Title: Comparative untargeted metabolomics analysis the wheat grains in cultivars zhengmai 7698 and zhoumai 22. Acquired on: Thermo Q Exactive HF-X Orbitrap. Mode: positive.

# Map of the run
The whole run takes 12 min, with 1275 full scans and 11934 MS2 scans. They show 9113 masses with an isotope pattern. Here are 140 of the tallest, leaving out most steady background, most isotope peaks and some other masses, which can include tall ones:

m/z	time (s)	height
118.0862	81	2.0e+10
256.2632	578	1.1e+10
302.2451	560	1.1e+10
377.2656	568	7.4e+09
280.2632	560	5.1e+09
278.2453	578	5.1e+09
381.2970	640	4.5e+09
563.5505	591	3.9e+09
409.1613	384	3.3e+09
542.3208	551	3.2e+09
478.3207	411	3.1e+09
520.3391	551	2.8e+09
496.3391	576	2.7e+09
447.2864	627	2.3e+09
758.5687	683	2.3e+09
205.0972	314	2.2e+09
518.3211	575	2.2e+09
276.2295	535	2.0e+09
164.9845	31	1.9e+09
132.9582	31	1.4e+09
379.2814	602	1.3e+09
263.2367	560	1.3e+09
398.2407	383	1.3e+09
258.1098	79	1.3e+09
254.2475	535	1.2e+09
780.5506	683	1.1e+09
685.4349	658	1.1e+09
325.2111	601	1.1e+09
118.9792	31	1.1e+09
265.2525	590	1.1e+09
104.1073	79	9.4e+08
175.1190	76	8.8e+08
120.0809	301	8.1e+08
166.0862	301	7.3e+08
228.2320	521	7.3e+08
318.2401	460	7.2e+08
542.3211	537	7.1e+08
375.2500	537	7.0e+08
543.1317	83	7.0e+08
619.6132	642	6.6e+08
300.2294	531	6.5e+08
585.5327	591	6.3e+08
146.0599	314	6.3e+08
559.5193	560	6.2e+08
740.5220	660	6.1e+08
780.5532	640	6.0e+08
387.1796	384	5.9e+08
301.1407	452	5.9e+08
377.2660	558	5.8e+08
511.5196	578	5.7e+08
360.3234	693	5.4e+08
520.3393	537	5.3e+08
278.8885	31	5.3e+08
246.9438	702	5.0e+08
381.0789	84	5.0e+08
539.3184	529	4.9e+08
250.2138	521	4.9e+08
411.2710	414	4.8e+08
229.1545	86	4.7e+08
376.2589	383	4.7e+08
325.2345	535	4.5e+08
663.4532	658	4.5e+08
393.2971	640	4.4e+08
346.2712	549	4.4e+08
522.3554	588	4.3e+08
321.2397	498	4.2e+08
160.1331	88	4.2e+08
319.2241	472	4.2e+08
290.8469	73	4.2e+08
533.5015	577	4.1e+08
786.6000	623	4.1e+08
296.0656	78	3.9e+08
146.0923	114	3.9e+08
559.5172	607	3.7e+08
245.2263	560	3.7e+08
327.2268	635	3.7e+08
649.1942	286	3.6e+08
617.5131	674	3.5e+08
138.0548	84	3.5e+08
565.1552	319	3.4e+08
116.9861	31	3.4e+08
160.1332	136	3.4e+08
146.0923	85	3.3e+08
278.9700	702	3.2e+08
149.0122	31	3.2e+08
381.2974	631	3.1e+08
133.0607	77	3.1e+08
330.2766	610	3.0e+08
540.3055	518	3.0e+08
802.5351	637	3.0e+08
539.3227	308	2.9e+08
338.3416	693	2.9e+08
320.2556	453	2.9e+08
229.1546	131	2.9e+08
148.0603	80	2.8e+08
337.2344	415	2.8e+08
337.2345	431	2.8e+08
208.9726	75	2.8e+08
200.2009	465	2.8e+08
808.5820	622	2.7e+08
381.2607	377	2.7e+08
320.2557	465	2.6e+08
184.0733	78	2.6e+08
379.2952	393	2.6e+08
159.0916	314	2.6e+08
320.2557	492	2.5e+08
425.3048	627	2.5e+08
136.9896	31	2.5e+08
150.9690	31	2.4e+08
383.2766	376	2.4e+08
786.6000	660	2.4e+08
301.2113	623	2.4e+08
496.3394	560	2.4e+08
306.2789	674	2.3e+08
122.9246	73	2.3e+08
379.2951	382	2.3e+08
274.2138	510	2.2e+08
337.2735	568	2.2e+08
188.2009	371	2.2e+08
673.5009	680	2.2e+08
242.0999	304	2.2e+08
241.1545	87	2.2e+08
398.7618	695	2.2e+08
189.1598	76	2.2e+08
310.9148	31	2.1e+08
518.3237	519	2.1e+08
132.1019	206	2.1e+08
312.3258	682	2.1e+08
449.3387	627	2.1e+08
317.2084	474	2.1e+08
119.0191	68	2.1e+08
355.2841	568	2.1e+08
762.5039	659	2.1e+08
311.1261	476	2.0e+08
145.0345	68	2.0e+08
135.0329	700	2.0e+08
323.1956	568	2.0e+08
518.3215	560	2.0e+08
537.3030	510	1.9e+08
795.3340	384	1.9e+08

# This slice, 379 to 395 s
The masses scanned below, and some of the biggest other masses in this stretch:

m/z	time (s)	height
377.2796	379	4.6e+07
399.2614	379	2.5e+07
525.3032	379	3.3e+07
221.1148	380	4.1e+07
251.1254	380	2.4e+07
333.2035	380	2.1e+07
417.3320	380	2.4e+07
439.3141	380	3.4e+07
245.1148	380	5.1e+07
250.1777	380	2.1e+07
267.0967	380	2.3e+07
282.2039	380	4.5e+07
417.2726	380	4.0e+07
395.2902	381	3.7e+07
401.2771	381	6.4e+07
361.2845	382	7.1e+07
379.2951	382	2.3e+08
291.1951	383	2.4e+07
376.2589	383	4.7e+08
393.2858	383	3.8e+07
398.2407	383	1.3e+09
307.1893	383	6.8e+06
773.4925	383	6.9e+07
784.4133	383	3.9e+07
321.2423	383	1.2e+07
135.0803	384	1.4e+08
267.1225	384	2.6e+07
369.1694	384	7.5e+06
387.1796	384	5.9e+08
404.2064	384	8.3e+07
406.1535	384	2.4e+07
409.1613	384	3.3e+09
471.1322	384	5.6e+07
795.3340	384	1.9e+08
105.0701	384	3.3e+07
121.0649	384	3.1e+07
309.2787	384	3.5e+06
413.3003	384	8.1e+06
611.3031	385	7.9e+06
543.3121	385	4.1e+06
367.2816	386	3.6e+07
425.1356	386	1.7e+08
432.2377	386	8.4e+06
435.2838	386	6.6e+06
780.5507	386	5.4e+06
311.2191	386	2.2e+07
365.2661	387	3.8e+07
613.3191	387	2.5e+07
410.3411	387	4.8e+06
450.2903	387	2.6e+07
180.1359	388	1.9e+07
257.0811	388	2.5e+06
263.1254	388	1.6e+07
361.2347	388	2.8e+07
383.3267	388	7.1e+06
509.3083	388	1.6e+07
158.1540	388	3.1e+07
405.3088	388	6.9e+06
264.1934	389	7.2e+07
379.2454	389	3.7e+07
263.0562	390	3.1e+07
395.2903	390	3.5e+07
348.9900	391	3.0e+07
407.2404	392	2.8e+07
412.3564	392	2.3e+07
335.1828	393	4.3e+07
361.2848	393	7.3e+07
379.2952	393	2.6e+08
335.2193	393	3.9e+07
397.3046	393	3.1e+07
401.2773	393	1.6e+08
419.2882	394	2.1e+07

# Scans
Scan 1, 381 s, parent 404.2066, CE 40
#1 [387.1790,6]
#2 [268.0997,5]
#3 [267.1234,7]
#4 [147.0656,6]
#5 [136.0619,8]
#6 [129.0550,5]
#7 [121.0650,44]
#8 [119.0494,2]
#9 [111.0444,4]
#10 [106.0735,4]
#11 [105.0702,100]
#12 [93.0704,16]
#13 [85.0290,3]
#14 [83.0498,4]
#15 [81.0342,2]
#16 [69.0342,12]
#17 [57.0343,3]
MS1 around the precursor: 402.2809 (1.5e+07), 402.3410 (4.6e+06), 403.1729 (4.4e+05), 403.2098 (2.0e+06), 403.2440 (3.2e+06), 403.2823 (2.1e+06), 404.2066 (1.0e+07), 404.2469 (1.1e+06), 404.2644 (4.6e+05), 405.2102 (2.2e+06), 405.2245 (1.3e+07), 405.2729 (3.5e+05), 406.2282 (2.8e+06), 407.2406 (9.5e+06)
The ion is C22H30NO6+. Confidence 1.00.
Assigned peaks:
  69.0342 C4H5O+
  83.0498 C5H7O+
  93.0704 C7H9+
  105.0702 C8H9+
  111.0444 C6H7O2+
  121.0650 C8H9O+
  129.0550 C6H9O3+
  147.0656 C6H11O4+
  267.1234 C14H19O5+

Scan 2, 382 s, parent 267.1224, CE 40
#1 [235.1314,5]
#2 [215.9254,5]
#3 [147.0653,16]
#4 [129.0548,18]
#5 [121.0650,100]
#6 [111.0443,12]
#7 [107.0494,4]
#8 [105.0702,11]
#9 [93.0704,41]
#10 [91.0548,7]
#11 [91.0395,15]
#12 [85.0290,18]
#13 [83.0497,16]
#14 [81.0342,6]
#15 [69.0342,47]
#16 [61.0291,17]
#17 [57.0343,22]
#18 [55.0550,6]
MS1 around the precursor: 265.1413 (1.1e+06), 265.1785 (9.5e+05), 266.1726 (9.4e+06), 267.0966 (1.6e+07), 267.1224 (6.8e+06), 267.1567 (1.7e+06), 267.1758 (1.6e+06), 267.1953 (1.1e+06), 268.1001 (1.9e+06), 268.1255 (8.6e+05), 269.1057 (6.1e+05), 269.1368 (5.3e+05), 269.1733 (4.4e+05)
The ion is C14H19O5+. Confidence 1.00.
Assigned peaks:
  55.0550 C4H7+
  57.0343 C3H5O+
  61.0291 C2H5O2+
  69.0342 C4H5O+
  81.0342 C5H5O+
  83.0497 C5H7O+
  85.0290 C4H5O2+
  91.0395 C3H7O3+
  91.0548 C7H7+
  93.0704 C7H9+
  105.0702 C8H9+
  107.0494 C7H7O+
  111.0443 C6H7O2+
  121.0650 C8H9O+
  129.0548 C6H9O3+
  147.0653 C6H11O4+
Candidates for C14H20O6 [M+H-H2O]+, with the chance of each:
  0.06 Cc1ccc(C2OC(CO)C(O)C(C(O)CO)O2)cc1
  0.06 Cc1ccc(C2OCC(O)C(C(O)C(O)CO)O2)cc1
  0.88 other

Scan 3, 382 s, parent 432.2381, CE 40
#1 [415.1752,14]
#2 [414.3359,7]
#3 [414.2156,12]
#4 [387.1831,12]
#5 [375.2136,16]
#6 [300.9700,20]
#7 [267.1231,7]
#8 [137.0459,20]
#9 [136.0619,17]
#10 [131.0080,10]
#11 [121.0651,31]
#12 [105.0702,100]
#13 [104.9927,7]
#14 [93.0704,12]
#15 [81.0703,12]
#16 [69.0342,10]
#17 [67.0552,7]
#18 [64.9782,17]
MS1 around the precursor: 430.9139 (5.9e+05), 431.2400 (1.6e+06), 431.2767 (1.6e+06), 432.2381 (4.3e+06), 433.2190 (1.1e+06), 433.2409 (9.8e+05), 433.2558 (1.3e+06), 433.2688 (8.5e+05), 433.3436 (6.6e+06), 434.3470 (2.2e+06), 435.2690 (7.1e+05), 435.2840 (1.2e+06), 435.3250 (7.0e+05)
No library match. No confident formula. Small ions: 137.0459 C5H5N4O+, 136.0619 C5H6N5+, 121.0651 C8H9O+, 105.0702 C8H9+, 93.0704 C7H9+, 81.0703 C6H9+, 69.0342 C4H5O+.

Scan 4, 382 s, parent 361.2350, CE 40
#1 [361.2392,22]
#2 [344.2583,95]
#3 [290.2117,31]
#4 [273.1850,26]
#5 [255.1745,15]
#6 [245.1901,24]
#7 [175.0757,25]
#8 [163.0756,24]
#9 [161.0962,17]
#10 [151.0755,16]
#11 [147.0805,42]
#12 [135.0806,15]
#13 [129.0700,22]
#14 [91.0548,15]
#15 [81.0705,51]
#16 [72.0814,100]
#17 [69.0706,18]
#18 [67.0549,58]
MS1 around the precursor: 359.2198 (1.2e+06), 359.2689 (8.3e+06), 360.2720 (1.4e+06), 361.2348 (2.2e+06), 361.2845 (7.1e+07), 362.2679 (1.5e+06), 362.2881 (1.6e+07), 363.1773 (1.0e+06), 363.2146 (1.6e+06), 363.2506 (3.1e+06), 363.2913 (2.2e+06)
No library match. No confident formula. Small ions: 135.0806 C9H11O+, 129.0700 C10H9+, 91.0548 C7H7+, 81.0705 C6H9+, 72.0814 C4H10N+, 69.0706 C5H9+, 67.0549 C5H7+. The spectrum may be mixed.

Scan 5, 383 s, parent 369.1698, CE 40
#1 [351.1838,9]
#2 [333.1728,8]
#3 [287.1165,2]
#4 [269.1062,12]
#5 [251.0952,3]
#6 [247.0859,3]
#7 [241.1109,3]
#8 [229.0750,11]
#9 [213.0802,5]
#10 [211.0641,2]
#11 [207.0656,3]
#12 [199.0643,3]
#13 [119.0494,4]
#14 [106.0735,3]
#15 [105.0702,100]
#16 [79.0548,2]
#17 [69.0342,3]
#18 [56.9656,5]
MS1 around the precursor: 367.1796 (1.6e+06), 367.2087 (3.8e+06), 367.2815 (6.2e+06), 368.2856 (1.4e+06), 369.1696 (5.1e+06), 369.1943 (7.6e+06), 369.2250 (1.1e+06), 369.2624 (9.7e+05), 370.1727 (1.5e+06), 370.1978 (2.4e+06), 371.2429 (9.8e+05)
The ion is C22H25O5+. Another ion of the same compound would help confirm this. Confidence 0.93.
Assigned peaks:
  105.0702 C8H9+

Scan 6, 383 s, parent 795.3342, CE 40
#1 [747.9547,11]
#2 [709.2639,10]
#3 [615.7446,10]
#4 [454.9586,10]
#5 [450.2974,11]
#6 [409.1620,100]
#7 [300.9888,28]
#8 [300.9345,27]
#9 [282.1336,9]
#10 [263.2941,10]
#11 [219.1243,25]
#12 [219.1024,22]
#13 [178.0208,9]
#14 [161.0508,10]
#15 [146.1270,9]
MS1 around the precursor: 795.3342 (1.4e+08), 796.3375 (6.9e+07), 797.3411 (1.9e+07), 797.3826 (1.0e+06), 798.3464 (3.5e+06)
Comes out with scan 1, and together they fit one molecule, C22H26O6, as [M+NH4]+ there and [2M+Na]+ here. That would make the ion C44H52NaO12+.
Assigned peaks:
  219.1024 C13H15O3+
  409.1620 C22H26NaO6+

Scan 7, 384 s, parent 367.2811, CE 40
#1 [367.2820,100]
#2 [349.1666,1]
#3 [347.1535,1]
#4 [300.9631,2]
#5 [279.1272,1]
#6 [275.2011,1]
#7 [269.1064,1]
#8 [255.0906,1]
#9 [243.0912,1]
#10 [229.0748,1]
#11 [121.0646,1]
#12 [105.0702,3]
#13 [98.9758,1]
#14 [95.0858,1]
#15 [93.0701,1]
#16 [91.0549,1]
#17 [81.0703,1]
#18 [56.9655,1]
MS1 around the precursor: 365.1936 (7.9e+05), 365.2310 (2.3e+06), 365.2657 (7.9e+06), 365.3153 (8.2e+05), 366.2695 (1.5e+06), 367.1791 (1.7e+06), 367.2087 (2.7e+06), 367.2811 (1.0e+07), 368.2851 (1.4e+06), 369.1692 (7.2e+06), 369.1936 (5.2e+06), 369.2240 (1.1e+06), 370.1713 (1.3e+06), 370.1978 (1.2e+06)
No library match. No confident formula. Small ions: 105.0702 C8H9+, 95.0858 C7H11+, 93.0701 C7H9+, 91.0549 C7H7+, 81.0703 C6H9+.

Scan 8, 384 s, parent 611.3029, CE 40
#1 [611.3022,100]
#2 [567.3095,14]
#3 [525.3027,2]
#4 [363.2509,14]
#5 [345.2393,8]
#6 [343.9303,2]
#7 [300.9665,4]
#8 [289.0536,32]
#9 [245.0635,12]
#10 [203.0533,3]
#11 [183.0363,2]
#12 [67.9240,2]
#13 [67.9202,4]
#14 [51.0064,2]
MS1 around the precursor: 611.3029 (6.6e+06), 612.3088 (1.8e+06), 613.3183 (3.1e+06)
C29H48NaO12+; most likely C29H48O12 as [M+Na]+. No structure assigned. Confidence 0.94.
Assigned peaks:
  203.0533 C6H12NaO6+
  245.0635 C8H14NaO7+
  289.0536 C9H14NaO9+
  363.2509 C20H36NaO4+
  611.3022 C29H48NaO12+ (precursor)

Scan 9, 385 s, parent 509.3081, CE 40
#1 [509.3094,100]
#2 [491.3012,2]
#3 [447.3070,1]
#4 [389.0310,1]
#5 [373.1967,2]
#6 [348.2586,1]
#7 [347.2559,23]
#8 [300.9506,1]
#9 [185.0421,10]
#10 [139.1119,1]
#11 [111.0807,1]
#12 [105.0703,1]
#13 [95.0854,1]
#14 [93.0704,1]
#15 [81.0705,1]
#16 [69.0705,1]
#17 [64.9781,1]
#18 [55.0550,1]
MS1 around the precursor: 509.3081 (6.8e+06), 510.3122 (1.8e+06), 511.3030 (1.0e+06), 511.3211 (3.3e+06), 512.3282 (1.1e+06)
C26H46NaO8+; most likely C26H46O8 as [M+Na]+. No structure assigned. Confidence 0.96.
Assigned peaks:
  55.0550 C4H7+
  69.0705 C5H9+
  81.0705 C6H9+
  93.0704 C7H9+
  105.0703 C8H9+
  139.1119 C9H15O+
  185.0421 C6H10NaO5+
  347.2559 C20H36NaO3+
  491.3012 C26H44NaO7+
  509.3094 C26H46NaO8+ (precursor)

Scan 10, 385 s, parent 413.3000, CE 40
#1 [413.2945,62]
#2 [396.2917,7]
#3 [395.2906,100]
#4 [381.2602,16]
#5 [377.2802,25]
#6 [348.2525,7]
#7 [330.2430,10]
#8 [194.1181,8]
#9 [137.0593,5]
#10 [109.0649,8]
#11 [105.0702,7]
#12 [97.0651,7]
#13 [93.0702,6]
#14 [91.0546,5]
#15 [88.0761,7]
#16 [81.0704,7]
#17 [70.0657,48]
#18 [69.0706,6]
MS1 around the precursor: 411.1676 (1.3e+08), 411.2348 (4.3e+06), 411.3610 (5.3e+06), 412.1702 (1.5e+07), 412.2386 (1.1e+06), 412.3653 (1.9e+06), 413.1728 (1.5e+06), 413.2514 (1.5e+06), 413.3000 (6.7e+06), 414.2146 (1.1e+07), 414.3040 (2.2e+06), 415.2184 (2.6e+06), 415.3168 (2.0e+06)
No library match. Ranked ion formulas (unconfirmed): C22H41N2O5+ 0.88. Top candidate: [M+H]+ of C22H40N2O5. Under C22H41N2O5+: fragments: 395.2906 C22H39N2O4+, 377.2802 C22H37N2O3+, 330.2430 C21H32NO2+, 194.1181 C11H16NO2+, 137.0593 C8H9O2+, 109.0649 C7H9O+, 105.0702 C8H9+, 97.0651 C6H9O+, 93.0702 C7H9+, 91.0546 C7H7+, 88.0761 C4H10NO+, 81.0704 C6H9+, 70.0657 C4H8N+, 69.0706 C5H9+. Losses from the precursor: H2O to 395.2906, 2 H2O to 377.2802.

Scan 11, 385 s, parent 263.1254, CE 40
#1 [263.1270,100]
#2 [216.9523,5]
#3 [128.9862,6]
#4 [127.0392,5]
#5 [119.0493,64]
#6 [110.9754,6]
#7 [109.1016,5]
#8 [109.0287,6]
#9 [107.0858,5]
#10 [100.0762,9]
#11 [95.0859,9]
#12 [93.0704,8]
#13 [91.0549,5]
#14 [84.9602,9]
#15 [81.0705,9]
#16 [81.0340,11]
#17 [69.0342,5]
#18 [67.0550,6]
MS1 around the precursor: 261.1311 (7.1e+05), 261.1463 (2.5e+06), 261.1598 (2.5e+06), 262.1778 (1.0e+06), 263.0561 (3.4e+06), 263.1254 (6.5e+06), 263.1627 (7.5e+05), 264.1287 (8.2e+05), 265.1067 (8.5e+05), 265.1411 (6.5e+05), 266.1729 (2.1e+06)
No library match. No confident formula. Small ions: 127.0392 C6H7O3+, 109.1016 C8H13+, 109.0287 C6H5O2+, 107.0858 C8H11+, 100.0762 C5H10NO+, 95.0859 C7H11+, 93.0704 C7H9+, 91.0549 C7H7+, 81.0705 C6H9+, 81.0340 C5H5O+, 69.0342 C4H5O+, 67.0550 C5H7+.

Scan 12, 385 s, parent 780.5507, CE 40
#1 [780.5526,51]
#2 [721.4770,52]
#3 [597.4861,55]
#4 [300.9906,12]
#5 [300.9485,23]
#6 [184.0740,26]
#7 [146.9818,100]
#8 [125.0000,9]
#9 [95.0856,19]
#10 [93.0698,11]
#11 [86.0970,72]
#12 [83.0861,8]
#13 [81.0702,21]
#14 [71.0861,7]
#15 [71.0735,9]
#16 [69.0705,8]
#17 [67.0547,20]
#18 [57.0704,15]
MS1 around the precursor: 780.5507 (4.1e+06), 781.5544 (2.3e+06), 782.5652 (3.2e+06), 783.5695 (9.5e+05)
C42H80NNaO8P+; most likely C42H80NO8P as [M+Na]+. No structure assigned. Confidence 0.87. Likely class: Glycerophospholipids.
Assigned peaks:
  57.0704 C4H9+
  67.0547 C5H7+
  69.0705 C5H9+
  71.0861 C5H11+
  81.0702 C6H9+
  83.0861 C6H11+
  86.0970 C5H12N+
  93.0698 C7H9+
  95.0856 C7H11+
  146.9818 C2H5NaO4P+
  721.4770 C39H71NaO8P+
  780.5526 C42H80NNaO8P+ (precursor)

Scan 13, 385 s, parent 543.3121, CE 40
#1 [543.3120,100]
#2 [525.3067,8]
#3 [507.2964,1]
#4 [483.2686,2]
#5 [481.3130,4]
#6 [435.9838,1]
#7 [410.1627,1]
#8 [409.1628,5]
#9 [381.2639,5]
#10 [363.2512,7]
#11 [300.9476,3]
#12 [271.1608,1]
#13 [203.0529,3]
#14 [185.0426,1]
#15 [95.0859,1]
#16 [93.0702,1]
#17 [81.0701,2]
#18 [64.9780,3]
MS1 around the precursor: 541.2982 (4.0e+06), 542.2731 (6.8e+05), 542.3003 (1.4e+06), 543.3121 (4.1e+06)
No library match. No confident formula. Losses from the precursor: C6H12O6 to 363.2512. Small ions: 95.0859 C7H11+, 93.0702 C7H9+, 81.0701 C6H9+.

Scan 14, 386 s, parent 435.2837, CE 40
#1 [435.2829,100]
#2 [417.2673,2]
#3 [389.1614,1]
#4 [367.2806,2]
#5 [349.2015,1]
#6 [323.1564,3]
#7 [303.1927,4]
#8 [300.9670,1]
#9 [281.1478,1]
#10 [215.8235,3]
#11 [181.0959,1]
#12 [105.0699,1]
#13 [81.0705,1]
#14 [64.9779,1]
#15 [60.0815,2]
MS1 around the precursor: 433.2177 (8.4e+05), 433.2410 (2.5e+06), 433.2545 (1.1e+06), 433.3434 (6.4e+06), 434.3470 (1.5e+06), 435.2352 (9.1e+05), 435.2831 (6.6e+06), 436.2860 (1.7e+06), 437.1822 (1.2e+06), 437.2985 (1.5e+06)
Tentative composition C22H40N2NaO5+. Another ion of the same compound would help confirm this.

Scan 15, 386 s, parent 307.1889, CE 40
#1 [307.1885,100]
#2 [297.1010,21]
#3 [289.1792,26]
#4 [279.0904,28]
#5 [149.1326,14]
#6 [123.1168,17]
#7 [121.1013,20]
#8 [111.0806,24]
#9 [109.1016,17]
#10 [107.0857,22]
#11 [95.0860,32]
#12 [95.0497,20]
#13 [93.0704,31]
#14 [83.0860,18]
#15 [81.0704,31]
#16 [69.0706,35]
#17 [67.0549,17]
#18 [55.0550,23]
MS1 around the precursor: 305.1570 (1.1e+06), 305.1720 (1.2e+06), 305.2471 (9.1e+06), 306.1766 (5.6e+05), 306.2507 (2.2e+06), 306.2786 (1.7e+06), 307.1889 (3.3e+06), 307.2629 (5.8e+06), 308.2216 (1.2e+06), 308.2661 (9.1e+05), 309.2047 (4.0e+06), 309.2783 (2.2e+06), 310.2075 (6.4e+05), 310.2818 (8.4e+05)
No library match. No confident formula. Losses from the precursor: H2O to 289.1792. Small ions: 149.1326 C11H17+, 123.1168 C9H15+, 121.1013 C9H13+, 111.0806 C7H11O+, 109.1016 C8H13+, 107.0857 C8H11+, 95.0860 C7H11+, 95.0497 C6H7O+, 93.0704 C7H9+, 83.0860 C6H11+, 81.0704 C6H9+, 69.0706 C5H9+, 67.0549 C5H7+, 55.0550 C4H7+. The spectrum may be mixed.

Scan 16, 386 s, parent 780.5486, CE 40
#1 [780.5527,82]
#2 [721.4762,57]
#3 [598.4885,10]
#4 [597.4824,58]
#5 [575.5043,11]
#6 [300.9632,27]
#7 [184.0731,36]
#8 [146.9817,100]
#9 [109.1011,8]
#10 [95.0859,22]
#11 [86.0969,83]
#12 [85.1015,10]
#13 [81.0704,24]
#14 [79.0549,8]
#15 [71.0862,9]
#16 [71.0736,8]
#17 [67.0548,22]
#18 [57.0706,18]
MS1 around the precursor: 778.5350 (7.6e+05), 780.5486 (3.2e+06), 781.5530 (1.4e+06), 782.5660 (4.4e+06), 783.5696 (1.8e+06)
C42H80NNaO8P+; most likely C42H80NO8P as [M+Na]+. No structure assigned. Confidence 0.88. Likely class: Glycerophospholipids.
Assigned peaks:
  57.0706 C4H9+
  67.0548 C5H7+
  71.0862 C5H11+
  79.0549 C6H7+
  81.0704 C6H9+
  85.1015 C6H13+
  86.0969 C5H12N+
  95.0859 C7H11+
  109.1011 C8H13+
  146.9817 C2H5NaO4P+
  780.5527 C42H80NNaO8P+ (precursor)

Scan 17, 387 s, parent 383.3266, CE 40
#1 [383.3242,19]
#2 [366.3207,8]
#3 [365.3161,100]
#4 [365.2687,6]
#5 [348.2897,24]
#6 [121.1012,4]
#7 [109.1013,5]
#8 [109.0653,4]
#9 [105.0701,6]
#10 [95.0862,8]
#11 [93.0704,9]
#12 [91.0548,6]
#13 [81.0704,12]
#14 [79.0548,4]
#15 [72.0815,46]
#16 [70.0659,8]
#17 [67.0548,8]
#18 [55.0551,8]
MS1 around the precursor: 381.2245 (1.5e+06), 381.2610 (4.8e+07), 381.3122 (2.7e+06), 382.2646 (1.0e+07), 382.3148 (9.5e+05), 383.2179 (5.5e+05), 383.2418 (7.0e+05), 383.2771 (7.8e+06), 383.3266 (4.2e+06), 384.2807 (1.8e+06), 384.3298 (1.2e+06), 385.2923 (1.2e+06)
C22H43N2O3+; most likely C22H42N2O3 as [M+H]+. No structure assigned. Confidence 0.97.
Assigned peaks:
  55.0551 C4H7+
  67.0548 C5H7+
  70.0659 C4H8N+
  72.0815 C4H10N+
  79.0548 C6H7+
  81.0704 C6H9+
  91.0548 C7H7+
  93.0704 C7H9+
  95.0862 C7H11+
  105.0701 C8H9+
  109.1013 C8H13+
  348.2897 C22H38NO2+
  365.3161 C22H41N2O2+
  383.3242 C22H43N2O3+ (precursor)

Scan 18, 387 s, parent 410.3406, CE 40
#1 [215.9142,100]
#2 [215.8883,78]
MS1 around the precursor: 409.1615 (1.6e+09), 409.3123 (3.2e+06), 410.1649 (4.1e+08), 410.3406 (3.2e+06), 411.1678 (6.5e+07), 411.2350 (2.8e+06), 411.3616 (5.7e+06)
The ion is C28H44NO+. This scan alone may not settle the call. The spectrum may be mixed.

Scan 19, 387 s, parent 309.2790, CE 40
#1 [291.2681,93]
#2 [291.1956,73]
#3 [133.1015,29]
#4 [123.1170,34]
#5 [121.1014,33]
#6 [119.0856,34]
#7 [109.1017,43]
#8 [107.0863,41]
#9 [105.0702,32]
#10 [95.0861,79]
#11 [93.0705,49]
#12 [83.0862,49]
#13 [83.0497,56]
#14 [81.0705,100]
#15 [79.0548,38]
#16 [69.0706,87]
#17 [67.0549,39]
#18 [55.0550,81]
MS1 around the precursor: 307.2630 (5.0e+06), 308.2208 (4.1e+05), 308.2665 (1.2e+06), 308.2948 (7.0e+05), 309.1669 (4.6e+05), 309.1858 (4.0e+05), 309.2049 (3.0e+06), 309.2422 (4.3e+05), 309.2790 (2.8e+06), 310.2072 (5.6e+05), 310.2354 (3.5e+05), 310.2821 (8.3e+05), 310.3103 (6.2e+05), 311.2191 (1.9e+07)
The ion is C20H37O2+. Confidence 1.00.
Assigned peaks:
  55.0550 C4H7+
  67.0549 C5H7+
  69.0706 C5H9+
  79.0548 C6H7+
  81.0705 C6H9+
  83.0497 C5H7O+
  83.0862 C6H11+
  93.0705 C7H9+
  95.0861 C7H11+
  105.0702 C8H9+
  107.0863 C8H11+
  109.1017 C8H13+
  119.0856 C9H11+
  121.1014 C9H13+
  123.1170 C9H15+
  133.1015 C10H13+
  291.2681 C20H35O+

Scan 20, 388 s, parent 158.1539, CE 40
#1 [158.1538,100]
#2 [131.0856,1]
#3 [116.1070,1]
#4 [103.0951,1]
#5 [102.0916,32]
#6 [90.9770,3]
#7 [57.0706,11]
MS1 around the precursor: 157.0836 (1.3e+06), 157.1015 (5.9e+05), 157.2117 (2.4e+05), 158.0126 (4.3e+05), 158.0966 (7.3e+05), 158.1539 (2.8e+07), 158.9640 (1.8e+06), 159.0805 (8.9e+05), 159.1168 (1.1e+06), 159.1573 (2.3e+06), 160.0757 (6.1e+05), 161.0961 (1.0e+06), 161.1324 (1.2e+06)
C9H20NO+; most likely C9H19NO as [M+H]+. No structure assigned. Confidence 0.98.
Assigned peaks:
  57.0706 C4H9+
  102.0916 C5H12NO+
  158.1538 C9H20NO+ (precursor)

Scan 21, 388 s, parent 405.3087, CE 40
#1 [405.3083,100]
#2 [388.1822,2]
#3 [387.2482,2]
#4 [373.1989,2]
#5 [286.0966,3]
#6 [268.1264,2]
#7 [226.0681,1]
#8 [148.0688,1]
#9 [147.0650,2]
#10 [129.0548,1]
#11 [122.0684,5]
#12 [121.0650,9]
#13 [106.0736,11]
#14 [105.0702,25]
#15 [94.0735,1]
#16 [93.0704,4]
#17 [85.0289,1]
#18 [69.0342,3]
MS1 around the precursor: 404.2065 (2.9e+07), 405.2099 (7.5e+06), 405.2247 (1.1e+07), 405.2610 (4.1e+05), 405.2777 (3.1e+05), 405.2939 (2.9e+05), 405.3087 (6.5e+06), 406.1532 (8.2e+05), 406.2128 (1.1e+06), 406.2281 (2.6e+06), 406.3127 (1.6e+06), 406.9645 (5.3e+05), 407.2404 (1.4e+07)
Elutes with scan 17, and together they fit one molecule, C22H42N2O3, as [M+H]+ there and [M+Na]+ here. So this ion is probably C22H42N2NaO3+.
Assigned peaks:
  69.0342 C4H5O+
  85.0289 C4H5O2+
  93.0704 C7H9+
  105.0702 C8H9+
  121.0650 C8H9O+
  129.0548 C6H9O3+
  405.3083 C22H42N2NaO3+ (precursor)

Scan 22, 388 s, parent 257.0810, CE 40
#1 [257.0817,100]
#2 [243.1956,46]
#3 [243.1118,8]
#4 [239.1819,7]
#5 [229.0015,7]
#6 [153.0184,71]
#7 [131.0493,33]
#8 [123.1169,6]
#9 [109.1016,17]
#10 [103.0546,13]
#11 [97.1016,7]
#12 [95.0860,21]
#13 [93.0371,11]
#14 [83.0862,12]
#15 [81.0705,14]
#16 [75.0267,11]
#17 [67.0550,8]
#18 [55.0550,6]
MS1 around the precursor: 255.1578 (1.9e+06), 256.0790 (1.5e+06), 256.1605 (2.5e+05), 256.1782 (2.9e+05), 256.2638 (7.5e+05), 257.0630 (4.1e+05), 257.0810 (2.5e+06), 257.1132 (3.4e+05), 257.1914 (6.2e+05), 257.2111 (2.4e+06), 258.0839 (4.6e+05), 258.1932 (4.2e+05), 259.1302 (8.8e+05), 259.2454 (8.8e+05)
Likely Pinocembrin, O=C1CC(c2ccccc2)Oc2cc(O)cc(O)c21 or a close isomer (C15H12O4, [M+H]+). The spectrum may be mixed.

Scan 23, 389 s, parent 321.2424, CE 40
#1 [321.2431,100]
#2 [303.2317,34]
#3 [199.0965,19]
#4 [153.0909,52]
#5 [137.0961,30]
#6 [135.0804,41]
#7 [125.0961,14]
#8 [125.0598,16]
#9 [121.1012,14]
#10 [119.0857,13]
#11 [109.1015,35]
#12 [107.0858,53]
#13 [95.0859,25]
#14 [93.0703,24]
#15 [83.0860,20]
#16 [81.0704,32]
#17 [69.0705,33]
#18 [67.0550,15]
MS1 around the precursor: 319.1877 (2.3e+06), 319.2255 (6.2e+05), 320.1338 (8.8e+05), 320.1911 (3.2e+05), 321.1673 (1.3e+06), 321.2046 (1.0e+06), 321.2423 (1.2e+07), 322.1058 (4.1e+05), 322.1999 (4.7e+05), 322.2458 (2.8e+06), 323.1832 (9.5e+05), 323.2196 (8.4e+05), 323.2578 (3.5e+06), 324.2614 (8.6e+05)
The ion is C20H33O3+. Confidence 1.00.
Assigned peaks:
  67.0550 C5H7+
  69.0705 C5H9+
  81.0704 C6H9+
  83.0860 C6H11+
  93.0703 C7H9+
  95.0859 C7H11+
  107.0858 C8H11+
  109.1015 C8H13+
  119.0857 C9H11+
  121.1012 C9H13+
  125.0598 C7H9O2+
  125.0961 C8H13O+
  135.0804 C9H11O+
  137.0961 C9H13O+
  153.0909 C9H13O2+
  303.2317 C20H31O2+
  321.2431 C20H33O3+ (precursor)

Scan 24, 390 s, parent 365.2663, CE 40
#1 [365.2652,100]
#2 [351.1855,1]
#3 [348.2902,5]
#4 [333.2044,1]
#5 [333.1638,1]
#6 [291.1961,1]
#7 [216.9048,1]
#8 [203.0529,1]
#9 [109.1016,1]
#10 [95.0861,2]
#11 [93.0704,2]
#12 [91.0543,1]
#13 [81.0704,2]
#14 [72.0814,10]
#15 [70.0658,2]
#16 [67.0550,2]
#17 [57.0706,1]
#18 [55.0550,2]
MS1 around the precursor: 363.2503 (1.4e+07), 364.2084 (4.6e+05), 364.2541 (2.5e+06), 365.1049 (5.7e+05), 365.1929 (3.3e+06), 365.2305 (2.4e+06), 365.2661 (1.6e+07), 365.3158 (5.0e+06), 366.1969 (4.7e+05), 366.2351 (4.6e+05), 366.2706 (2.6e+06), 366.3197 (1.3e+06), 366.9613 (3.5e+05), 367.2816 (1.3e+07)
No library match. No confident formula. Small ions: 109.1016 C8H13+, 95.0861 C7H11+, 93.0704 C7H9+, 91.0543 C7H7+, 81.0704 C6H9+, 72.0814 C4H10N+, 70.0658 C4H8N+, 67.0550 C5H7+, 57.0706 C4H9+, 55.0550 C4H7+.

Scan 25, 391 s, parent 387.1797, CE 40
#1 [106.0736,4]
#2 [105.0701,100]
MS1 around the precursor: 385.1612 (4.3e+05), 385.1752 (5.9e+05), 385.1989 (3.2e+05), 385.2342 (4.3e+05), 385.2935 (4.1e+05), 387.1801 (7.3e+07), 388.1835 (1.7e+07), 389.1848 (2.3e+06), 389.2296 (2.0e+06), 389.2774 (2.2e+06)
Appears at about the same time as scan 6, and together they fit one molecule, C22H26O6, as [2M+Na]+ there and [M+H]+ here. [M+H]+ of C22H26O6; best candidate, uncertain: Cc1ccc(C2OC3COC(c4ccc(C)cc4)OC3C(C(O)CO)O2)cc1. Confidence 0.59.
Assigned peaks:
  105.0701 C8H9+
Candidates for C22H26O6 [M+H]+, with the chance of each:
  0.59 Cc1ccc(C2OC3COC(c4ccc(C)cc4)OC3C(C(O)CO)O2)cc1
  0.41 other

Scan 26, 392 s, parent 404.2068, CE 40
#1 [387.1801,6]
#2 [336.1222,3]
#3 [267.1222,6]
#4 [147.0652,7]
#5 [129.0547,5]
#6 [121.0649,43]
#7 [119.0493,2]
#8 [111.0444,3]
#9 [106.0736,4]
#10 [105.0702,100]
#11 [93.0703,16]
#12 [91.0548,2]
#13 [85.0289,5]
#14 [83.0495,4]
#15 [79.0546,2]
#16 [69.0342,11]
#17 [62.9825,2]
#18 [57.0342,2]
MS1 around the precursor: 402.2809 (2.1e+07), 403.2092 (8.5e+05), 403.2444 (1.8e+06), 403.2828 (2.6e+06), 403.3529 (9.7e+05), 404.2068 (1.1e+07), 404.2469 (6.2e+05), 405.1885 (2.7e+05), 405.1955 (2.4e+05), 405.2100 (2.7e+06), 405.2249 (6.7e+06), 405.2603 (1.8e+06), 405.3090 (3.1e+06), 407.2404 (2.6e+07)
Appears at about the same time as scan 25, and the two masses fit one molecule, C22H26O6, as [M+H]+ there and [M+NH4]+ here. The ion is then C22H30NO6+.
Assigned peaks:
  69.0342 C4H5O+
  85.0289 C4H5O2+
  93.0703 C7H9+
  105.0702 C8H9+
  121.0649 C8H9O+
  129.0547 C6H9O3+
  147.0652 C6H11O4+
  387.1801 C22H27O6+
Candidates for C22H26O6 [M+NH4]+, with the chance of each:
  0.47 Cc1ccc(C2OC3COC(c4ccc(C)cc4)OC3C(C(O)CO)O2)cc1
  0.09 Cc1ccc(C2OCC(C(O)C(O)C3COC(c4ccc(C)cc4)O3)O2)cc1
  0.04 Cc1ccccc1C1OC2COC(c3ccccc3C)OC2C(C(O)CO)O1
  0.03 Cc1ccc(C2OCC(C3OC(c4ccc(C)cc4)OC3C(O)CO)O2)cc1
  0.37 other

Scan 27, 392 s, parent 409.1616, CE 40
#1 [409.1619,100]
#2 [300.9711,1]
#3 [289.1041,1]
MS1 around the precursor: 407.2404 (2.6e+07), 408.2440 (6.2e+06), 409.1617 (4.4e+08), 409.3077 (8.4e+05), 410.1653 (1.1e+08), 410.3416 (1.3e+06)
Comes out with scan 25, and together they fit one molecule, C22H26O6, as [M+H]+ there and [M+Na]+ here. That would make the ion C22H26NaO6+.

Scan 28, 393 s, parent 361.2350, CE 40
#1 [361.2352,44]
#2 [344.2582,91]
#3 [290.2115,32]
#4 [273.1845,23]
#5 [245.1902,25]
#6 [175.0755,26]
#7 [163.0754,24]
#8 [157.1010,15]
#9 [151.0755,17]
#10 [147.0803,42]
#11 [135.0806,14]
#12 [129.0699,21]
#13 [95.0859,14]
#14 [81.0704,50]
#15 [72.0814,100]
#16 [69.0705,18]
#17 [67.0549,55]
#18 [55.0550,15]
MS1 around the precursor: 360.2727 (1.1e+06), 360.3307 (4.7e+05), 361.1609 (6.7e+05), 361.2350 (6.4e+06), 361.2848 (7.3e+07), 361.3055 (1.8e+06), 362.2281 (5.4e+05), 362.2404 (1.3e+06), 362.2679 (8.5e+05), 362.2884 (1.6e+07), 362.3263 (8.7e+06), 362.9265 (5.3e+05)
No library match. No confident formula. Small ions: 135.0806 C9H11O+, 129.0699 C10H9+, 95.0859 C7H11+, 81.0704 C6H9+, 72.0814 C4H10N+, 69.0705 C5H9+, 67.0549 C5H7+, 55.0550 C4H7+. The spectrum may be mixed.

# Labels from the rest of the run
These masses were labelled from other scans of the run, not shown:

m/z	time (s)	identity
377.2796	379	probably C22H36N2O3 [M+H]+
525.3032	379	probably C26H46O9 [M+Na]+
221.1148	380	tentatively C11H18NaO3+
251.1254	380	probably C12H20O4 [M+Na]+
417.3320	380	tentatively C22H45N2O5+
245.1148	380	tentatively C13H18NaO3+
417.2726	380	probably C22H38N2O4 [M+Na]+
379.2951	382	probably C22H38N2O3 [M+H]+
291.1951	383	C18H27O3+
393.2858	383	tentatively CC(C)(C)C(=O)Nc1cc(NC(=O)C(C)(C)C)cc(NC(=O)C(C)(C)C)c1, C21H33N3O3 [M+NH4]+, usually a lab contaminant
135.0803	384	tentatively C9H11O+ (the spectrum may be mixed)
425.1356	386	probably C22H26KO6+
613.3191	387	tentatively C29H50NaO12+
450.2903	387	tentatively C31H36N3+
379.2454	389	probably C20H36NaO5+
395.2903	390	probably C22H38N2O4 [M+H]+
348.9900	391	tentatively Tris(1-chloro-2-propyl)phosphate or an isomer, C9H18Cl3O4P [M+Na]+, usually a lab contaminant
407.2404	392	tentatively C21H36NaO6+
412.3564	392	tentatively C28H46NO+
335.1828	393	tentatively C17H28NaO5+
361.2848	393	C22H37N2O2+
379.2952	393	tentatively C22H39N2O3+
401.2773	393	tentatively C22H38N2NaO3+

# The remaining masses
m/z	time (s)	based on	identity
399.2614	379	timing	probably [M+Na]+ of the molecule that gives 377.2796 (C22H36N2O3)
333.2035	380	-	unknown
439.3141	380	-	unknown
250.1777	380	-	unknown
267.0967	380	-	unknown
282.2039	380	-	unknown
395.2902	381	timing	probably [M+H]+ of the molecule that gives 417.2726 (C22H38N2O4)
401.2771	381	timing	probably [M+Na]+ of the molecule that gives 379.2951 (C22H38N2O3)
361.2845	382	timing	probably [M+H-H2O]+ of the molecule that gives 379.2951 (C22H38N2O3)
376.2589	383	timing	probably [M+H]+ of the molecule that gives 393.2858 (C21H33N3O3), usually a lab contaminant
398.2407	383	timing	probably [M+Na]+ of the molecule that gives 393.2858 (C21H33N3O3), usually a lab contaminant
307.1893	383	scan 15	unknown
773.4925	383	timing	probably [2M+Na]+ of the molecule that gives 393.2858 (C21H33N3O3), usually a lab contaminant
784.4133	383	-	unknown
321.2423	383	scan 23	C20H33O3+
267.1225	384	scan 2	C14H19O5+
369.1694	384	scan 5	probably C22H25O5+
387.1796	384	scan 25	tentatively Cc1ccc(C2OC3COC(c4ccc(C)cc4)OC3C(C(O)CO)O2)cc1, C22H26O6 [M+H]+
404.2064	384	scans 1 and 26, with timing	probably [M+NH4]+ of the molecule that gives 387.1796 (C22H26O6)
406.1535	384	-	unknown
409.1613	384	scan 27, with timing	probably [M+Na]+ of the molecule that gives 387.1796 (C22H26O6)
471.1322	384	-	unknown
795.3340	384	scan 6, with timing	probably [2M+Na]+ of the molecule that gives 387.1796 (C22H26O6)
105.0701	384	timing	probably an in-source fragment of the molecule that gives 387.1796 (C22H26O6)
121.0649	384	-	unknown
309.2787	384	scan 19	C20H37O2+
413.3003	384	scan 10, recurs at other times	unknown (perhaps background, or a peak's tail)
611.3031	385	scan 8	probably C29H48O12 [M+Na]+
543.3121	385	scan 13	unknown
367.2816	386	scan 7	unknown
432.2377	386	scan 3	unknown
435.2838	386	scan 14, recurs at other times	tentatively C22H40N2NaO5+ (perhaps background, or a peak's tail)
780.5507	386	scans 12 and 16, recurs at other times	probably C42H80NO8P [M+Na]+ (perhaps background, or a peak's tail)
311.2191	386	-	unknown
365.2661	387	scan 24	unknown
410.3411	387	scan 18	probably C28H44NO+ (the spectrum may be mixed)
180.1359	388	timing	probably [M+Na]+ of the molecule that gives 158.1540 (C9H19NO)
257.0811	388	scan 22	likely Pinocembrin or an isomer, C15H12O4 [M+H]+ (the spectrum may be mixed)
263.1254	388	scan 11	unknown
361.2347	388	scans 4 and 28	unknown
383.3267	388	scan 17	probably C22H42N2O3 [M+H]+
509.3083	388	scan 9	probably C26H46O8 [M+Na]+
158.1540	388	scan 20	probably C9H19NO [M+H]+
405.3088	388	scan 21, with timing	probably [M+Na]+ of the molecule that gives 383.3267 (C22H42N2O3)
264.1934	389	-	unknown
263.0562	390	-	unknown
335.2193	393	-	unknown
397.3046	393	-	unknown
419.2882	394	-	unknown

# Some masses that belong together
- At 379 s, 2 masses probably come from one molecule, C22H36N2O3: 377.2796 [M+H]+ and 399.2614 [M+Na]+.
- At 380 s, 2 masses probably come from one molecule, C22H38N2O4: 417.2726 [M+Na]+ and 395.2902 [M+H]+.
- At 382 s, 3 masses probably come from one molecule, C22H38N2O3: 379.2951 [M+H]+, 401.2771 [M+Na]+ and 361.2845 [M+H-H2O]+.
- At 383 s, 4 masses probably come from one molecule, tentatively CC(C)(C)C(=O)Nc1cc(NC(=O)C(C)(C)C)cc(NC(=O)C(C)(C)C)c1 (C21H33N3O3), usually a lab contaminant: 393.2858 [M+NH4]+, 376.2589 [M+H]+, 398.2407 [M+Na]+ and 773.4925 [2M+Na]+.
- At 384 s, 5 masses probably come from one molecule, tentatively Cc1ccc(C2OC3COC(c4ccc(C)cc4)OC3C(C(O)CO)O2)cc1 (C22H26O6): 387.1796 [M+H]+, 409.1613 [M+Na]+, 404.2064 [M+NH4]+, 795.3340 [2M+Na]+ and 105.0701 fragment.
- At 388 s, 2 masses probably come from one molecule, C22H42N2O3: 383.3267 [M+H]+ and 405.3088 [M+Na]+.
- At 388 s, 2 masses probably come from one molecule, C9H19NO: 158.1540 [M+H]+ and 180.1359 [M+Na]+.